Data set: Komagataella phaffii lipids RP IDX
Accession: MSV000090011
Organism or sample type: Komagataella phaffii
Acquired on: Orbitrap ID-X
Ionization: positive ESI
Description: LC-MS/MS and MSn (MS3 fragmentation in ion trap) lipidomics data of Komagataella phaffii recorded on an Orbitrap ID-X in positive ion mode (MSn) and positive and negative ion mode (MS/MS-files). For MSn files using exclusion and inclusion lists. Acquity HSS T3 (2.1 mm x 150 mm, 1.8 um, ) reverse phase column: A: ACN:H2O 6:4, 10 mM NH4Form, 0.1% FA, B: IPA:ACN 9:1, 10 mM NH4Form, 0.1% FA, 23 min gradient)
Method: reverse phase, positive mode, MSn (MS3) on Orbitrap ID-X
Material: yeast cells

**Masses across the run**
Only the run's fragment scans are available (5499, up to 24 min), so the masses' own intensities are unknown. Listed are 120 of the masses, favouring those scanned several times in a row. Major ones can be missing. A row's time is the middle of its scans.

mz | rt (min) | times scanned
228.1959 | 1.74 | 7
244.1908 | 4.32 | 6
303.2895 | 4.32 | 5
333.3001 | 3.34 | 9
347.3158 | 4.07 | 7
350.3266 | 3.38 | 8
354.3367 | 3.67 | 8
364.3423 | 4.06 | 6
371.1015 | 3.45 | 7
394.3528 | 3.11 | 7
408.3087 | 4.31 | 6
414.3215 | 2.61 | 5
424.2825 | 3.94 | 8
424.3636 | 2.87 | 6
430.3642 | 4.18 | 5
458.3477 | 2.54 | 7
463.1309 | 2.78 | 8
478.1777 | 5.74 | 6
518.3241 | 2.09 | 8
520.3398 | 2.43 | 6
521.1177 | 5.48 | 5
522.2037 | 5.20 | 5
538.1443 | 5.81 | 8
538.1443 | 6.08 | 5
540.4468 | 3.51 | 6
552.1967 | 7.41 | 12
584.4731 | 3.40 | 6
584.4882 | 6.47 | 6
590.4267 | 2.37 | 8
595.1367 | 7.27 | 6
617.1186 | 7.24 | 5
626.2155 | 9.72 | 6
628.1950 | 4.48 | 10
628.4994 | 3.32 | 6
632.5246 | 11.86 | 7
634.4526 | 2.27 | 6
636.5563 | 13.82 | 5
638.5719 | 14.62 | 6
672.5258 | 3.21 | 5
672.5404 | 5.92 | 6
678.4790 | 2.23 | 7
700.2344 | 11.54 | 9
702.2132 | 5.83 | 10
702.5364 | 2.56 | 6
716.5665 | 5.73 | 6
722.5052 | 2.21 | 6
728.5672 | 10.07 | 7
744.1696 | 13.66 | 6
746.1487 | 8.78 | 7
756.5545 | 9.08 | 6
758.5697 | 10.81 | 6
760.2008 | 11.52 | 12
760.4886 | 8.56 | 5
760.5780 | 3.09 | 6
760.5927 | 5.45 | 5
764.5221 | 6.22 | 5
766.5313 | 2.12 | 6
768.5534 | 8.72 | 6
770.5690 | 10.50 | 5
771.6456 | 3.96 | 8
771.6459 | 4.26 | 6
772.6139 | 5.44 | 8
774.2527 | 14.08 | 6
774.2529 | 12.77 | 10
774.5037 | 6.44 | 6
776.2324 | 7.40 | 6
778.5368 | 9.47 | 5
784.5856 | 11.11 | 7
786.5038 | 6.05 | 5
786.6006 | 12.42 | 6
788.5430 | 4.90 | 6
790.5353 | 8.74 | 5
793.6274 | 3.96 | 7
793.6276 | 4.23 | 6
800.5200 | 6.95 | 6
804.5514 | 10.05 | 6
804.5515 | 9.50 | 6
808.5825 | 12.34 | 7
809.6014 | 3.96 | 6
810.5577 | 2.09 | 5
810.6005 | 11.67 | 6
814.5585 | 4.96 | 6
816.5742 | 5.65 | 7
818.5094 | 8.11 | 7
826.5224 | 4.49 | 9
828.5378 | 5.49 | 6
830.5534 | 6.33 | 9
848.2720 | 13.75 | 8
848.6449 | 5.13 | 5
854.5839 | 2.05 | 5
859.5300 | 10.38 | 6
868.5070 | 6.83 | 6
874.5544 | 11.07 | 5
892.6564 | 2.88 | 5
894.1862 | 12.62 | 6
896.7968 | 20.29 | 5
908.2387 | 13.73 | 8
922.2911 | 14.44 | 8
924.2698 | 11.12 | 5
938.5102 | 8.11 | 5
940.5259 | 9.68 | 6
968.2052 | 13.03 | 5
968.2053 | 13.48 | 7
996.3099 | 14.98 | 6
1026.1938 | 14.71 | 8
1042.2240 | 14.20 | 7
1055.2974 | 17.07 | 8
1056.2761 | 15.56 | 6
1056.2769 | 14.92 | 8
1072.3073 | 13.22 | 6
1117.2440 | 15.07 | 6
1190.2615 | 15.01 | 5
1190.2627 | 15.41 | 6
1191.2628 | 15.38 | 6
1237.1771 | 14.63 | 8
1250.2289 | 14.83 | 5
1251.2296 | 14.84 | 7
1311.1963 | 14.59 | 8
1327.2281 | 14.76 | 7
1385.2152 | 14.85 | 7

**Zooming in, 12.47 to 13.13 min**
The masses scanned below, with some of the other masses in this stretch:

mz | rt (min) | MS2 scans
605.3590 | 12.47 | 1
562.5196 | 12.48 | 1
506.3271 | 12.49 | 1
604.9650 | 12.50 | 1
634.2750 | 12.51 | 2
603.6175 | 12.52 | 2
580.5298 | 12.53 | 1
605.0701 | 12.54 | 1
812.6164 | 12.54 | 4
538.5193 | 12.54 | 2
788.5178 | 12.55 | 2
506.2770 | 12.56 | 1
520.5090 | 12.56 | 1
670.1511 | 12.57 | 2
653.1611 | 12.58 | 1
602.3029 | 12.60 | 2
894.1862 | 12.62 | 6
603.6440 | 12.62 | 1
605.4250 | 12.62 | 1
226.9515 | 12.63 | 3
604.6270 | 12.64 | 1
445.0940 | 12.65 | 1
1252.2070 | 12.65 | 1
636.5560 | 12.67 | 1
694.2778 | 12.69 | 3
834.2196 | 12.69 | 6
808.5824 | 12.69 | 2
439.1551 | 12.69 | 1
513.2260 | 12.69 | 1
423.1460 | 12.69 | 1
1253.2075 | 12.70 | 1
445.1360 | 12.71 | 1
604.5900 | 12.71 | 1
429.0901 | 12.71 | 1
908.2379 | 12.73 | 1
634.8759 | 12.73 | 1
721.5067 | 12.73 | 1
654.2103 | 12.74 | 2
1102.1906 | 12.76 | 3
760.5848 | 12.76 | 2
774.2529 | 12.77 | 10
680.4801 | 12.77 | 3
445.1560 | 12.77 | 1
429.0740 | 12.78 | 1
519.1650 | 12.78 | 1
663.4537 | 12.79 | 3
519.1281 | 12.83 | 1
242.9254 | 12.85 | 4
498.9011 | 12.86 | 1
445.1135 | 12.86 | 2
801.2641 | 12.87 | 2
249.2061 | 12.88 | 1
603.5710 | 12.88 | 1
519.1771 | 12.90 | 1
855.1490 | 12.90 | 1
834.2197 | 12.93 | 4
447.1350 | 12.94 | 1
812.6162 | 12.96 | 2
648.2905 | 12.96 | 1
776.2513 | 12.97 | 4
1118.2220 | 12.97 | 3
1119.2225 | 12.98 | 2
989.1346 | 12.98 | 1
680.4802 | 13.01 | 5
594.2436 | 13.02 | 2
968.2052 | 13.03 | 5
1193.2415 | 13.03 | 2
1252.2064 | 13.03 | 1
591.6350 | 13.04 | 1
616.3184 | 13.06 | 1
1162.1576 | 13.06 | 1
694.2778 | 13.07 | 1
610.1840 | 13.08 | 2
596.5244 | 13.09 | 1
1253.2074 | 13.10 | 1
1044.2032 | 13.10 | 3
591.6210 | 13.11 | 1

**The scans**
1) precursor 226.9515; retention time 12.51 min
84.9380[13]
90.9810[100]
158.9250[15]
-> Reads as salt cluster ion.

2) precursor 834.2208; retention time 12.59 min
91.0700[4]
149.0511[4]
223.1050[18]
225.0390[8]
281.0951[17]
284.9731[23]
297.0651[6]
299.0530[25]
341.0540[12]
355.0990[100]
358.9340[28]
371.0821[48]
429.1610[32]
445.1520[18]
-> Reads as siloxane background ion. A better scan would help confirm this.

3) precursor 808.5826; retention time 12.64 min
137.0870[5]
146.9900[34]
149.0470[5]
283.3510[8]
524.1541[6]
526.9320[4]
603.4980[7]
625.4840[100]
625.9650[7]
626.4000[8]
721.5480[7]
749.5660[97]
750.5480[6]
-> Best ion formula, uncertain: C44H84NNaO8P+. This ion alone may not settle the call.

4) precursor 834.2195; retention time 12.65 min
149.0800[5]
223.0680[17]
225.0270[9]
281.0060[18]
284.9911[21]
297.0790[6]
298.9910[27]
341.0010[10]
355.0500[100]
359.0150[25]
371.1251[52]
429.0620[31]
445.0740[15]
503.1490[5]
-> Reads as siloxane background ion. A better scan would help confirm this.

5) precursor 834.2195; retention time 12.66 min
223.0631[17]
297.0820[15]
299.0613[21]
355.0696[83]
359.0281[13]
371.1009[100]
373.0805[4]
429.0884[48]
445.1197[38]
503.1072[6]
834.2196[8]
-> Reads as siloxane background ion.

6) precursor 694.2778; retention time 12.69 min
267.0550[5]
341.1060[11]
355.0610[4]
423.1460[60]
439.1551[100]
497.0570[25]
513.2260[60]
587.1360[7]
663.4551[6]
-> Unknown.

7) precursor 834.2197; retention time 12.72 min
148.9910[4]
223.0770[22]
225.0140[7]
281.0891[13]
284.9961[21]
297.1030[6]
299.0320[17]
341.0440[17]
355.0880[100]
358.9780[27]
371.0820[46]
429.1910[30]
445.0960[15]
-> Reads as siloxane background ion. A better scan would help confirm this.

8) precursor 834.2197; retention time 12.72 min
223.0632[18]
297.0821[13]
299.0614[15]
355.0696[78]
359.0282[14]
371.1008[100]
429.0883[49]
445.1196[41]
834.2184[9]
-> Reads as siloxane background ion.

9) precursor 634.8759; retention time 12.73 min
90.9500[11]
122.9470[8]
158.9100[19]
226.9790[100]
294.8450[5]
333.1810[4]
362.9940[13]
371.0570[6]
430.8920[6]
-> Reads as salt cluster ion.

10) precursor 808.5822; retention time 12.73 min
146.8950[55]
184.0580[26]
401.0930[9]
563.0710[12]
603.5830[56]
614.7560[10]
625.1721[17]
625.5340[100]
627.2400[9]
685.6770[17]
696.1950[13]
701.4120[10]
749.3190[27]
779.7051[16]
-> Likely the lipid PC 36:2 (C44H84NO8P, [M+Na]+). This ion alone may not settle the call.
Peak formulas, by exact mass:
- 184.0580 C6H11NNaO4+

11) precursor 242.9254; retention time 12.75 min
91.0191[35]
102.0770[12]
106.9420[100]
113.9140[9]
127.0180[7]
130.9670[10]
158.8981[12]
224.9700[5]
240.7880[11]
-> Reads as inorganic or metal-containing ion.

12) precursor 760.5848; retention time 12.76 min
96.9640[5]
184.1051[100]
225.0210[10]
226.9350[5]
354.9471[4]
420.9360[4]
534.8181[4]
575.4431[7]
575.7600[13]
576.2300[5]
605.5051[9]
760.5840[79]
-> Ion formula C42H83NO8P+; adduct and structure open. A better scan would help confirm this. Much of the strong signal is not assigned to this ion.

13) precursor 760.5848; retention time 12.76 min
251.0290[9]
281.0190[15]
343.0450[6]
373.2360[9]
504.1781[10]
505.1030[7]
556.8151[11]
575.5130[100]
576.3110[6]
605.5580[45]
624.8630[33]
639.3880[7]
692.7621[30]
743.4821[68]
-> Ion formula C42H83NO8P+; adduct and structure open.

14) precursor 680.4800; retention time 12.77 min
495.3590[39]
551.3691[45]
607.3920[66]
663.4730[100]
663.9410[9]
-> Best ion formula, uncertain: C42H67NO4P+. This ion alone may not settle the call.

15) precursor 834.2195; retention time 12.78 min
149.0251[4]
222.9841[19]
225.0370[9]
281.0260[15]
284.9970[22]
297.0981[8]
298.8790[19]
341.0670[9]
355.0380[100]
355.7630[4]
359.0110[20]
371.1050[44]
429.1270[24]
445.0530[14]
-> Reads as siloxane background ion. A better scan would help confirm this.

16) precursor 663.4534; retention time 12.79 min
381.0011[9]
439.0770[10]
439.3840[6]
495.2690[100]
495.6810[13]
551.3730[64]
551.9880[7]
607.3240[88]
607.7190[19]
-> Ion formula C42H64O4P+; adduct and structure open. A better scan would help confirm this. Much of the strong signal is not assigned to this ion.

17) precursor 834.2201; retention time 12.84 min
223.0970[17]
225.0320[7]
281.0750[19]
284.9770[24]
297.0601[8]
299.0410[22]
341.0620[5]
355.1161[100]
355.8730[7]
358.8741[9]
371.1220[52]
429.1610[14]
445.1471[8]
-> Reads as siloxane background ion. A better scan would help confirm this.

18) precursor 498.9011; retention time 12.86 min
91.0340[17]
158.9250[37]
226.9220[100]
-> Reads as salt cluster ion. A better scan would help confirm this.

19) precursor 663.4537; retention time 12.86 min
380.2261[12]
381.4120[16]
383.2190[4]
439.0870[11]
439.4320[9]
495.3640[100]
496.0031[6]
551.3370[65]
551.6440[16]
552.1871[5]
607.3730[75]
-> Ion formula C42H64O4P+; adduct and structure open. A better scan would help confirm this.

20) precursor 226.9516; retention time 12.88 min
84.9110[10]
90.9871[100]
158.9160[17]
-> Reads as salt cluster ion.

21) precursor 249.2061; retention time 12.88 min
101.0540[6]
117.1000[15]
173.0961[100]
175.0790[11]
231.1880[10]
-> Ion formula C13H29O4+; adduct and structure open. A better scan would help confirm this. Much of the strong signal is not assigned to this ion.

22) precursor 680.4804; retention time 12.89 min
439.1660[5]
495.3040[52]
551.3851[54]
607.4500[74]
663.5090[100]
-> Best ion formula, uncertain: C42H67NO4P+. This ion alone may not settle the call.

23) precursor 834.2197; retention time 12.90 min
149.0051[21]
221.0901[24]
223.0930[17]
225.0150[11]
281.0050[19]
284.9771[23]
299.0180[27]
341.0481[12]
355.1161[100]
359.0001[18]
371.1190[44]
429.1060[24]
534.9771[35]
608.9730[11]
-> Reads as siloxane background ion. A better scan would help confirm this.

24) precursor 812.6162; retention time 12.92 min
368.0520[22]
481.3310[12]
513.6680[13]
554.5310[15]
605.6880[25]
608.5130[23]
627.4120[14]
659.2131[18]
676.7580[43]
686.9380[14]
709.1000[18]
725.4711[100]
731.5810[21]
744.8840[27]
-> Best ion formula, uncertain: C46H87NO8P+. Much of the strong signal is not assigned to this ion.

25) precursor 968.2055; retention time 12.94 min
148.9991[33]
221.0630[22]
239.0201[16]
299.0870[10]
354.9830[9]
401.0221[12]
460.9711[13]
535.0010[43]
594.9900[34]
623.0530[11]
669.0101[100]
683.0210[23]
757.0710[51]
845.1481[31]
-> Reads as siloxane background ion. A better scan would help confirm this.

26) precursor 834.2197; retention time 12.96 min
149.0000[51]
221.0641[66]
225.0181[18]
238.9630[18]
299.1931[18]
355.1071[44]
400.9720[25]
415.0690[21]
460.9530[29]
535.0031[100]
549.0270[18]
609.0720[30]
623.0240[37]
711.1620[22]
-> Reads as siloxane background ion. A better scan would help confirm this.

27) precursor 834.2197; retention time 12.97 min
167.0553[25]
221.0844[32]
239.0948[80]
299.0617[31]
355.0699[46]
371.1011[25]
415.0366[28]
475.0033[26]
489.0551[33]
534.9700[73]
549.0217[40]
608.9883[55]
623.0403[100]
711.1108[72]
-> Reads as siloxane background ion. A better scan would help confirm this.

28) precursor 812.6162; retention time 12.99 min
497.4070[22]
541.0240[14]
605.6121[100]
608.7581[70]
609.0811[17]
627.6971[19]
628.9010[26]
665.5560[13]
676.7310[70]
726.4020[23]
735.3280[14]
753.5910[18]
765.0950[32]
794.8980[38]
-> A weak lead: PC 38:3, C46H86NO8P, [M+H]+. Much of the strong signal is not assigned to this ion.

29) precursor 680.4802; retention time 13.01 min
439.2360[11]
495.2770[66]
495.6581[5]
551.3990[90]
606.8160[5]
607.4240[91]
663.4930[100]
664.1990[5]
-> Best ion formula, uncertain: C42H67NO4P+. This ion alone may not settle the call.

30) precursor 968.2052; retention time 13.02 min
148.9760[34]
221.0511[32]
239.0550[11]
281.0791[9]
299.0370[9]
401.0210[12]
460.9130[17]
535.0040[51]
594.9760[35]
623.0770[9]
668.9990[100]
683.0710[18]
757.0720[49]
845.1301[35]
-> Reads as siloxane background ion. A better scan would help confirm this.

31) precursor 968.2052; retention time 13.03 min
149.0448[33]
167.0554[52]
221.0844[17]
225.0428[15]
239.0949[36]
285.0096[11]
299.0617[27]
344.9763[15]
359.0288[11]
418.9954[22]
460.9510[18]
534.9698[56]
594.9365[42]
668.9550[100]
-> Reads as siloxane background ion.

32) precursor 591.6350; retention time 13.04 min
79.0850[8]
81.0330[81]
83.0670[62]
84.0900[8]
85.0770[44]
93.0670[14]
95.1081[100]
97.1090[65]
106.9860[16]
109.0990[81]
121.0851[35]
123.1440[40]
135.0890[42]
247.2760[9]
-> Fragments with one fitting formula: 81.0330 C5H5O+.

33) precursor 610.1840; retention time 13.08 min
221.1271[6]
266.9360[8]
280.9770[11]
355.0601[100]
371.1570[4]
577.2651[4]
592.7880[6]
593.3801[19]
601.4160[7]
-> Reads as siloxane background ion. A better scan would help confirm this.

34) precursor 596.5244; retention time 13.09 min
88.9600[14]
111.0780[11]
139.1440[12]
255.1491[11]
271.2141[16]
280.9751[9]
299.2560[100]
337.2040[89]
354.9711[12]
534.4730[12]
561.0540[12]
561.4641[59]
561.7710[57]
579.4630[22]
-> Best ion formula, uncertain: C36H70NO5+. Much of the strong signal is not assigned to this ion.

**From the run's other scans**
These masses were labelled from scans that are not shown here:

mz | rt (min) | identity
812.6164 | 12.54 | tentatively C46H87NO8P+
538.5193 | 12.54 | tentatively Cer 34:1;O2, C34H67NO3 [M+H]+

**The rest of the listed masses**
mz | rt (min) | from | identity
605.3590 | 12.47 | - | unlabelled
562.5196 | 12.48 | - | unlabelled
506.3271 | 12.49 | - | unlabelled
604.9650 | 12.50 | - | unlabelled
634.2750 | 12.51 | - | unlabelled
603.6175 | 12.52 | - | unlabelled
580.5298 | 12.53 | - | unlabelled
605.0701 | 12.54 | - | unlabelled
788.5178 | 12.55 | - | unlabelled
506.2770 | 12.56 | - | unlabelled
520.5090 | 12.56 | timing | probably [M+H-H2O]+ of the molecule that gives 538.5193 (tentatively Cer 34:1;O2)
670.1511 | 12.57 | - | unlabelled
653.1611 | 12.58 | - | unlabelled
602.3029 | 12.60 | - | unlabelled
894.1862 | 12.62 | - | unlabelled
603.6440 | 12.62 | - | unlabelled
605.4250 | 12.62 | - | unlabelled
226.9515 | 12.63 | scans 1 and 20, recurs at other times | probably a salt cluster ion (perhaps background, or a peak's tail)
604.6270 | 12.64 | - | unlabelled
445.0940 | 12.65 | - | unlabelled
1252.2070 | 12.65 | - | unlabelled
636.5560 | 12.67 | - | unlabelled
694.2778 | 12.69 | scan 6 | unlabelled
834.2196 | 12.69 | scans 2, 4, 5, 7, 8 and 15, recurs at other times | probably a siloxane background ion (perhaps background, or a peak's tail)
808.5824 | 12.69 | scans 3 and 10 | likely PC 36:2, C44H84NO8P [M+Na]+
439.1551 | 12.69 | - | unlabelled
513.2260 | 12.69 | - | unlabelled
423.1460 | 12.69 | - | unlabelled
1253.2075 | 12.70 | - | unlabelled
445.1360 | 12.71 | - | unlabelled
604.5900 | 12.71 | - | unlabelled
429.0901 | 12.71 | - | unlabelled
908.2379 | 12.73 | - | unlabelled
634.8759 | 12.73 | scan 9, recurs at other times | probably a salt cluster ion (perhaps background, or a peak's tail)
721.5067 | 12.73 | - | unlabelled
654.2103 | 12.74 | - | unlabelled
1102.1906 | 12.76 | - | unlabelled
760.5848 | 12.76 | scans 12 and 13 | probably C42H83NO8P+ (the spectrum may be mixed)
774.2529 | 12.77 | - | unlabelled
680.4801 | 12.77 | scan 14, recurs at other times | tentatively C42H67NO4P+ (perhaps background, or a peak's tail)
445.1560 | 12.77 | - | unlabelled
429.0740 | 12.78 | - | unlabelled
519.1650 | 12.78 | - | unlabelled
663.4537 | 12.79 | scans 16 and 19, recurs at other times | probably C42H64O4P+ (the spectrum may be mixed) (perhaps background, or a peak's tail)
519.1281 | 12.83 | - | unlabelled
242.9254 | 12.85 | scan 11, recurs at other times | probably an inorganic or metal-containing ion (perhaps background, or a peak's tail)
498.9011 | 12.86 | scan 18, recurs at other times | probably a salt cluster ion (perhaps background, or a peak's tail)
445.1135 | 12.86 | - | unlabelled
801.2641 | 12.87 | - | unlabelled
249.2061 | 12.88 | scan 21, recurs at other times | probably C13H29O4+ (the spectrum may be mixed) (perhaps background, or a peak's tail)
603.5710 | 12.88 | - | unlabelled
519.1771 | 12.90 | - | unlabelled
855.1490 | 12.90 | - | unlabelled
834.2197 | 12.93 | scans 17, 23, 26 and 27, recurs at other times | probably a siloxane background ion (perhaps background, or a peak's tail)
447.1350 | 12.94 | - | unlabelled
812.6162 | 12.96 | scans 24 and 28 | tentatively PC 38:3, C46H86NO8P [M+H]+ (the spectrum may be mixed)
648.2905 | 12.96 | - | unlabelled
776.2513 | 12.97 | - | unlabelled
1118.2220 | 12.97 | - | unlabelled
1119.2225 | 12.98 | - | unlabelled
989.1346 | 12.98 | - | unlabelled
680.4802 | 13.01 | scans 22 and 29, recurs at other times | tentatively C42H67NO4P+ (perhaps background, or a peak's tail)
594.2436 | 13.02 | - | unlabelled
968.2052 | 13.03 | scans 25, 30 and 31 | probably a siloxane background ion
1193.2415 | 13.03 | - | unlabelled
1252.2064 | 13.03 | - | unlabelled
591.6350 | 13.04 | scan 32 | unlabelled
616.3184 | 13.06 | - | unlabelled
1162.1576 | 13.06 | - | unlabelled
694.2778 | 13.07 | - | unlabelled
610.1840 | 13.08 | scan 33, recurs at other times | probably a siloxane background ion (perhaps background, or a peak's tail)
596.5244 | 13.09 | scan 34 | tentatively C36H70NO5+ (the spectrum may be mixed)
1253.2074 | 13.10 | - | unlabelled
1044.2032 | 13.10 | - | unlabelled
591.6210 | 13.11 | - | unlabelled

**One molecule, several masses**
- At 12.54 min, 2 masses probably come from one molecule, tentatively Cer 34:1;O2 (C34H67NO3): 538.5193 [M+H]+ and 520.5090 [M+H-H2O]+.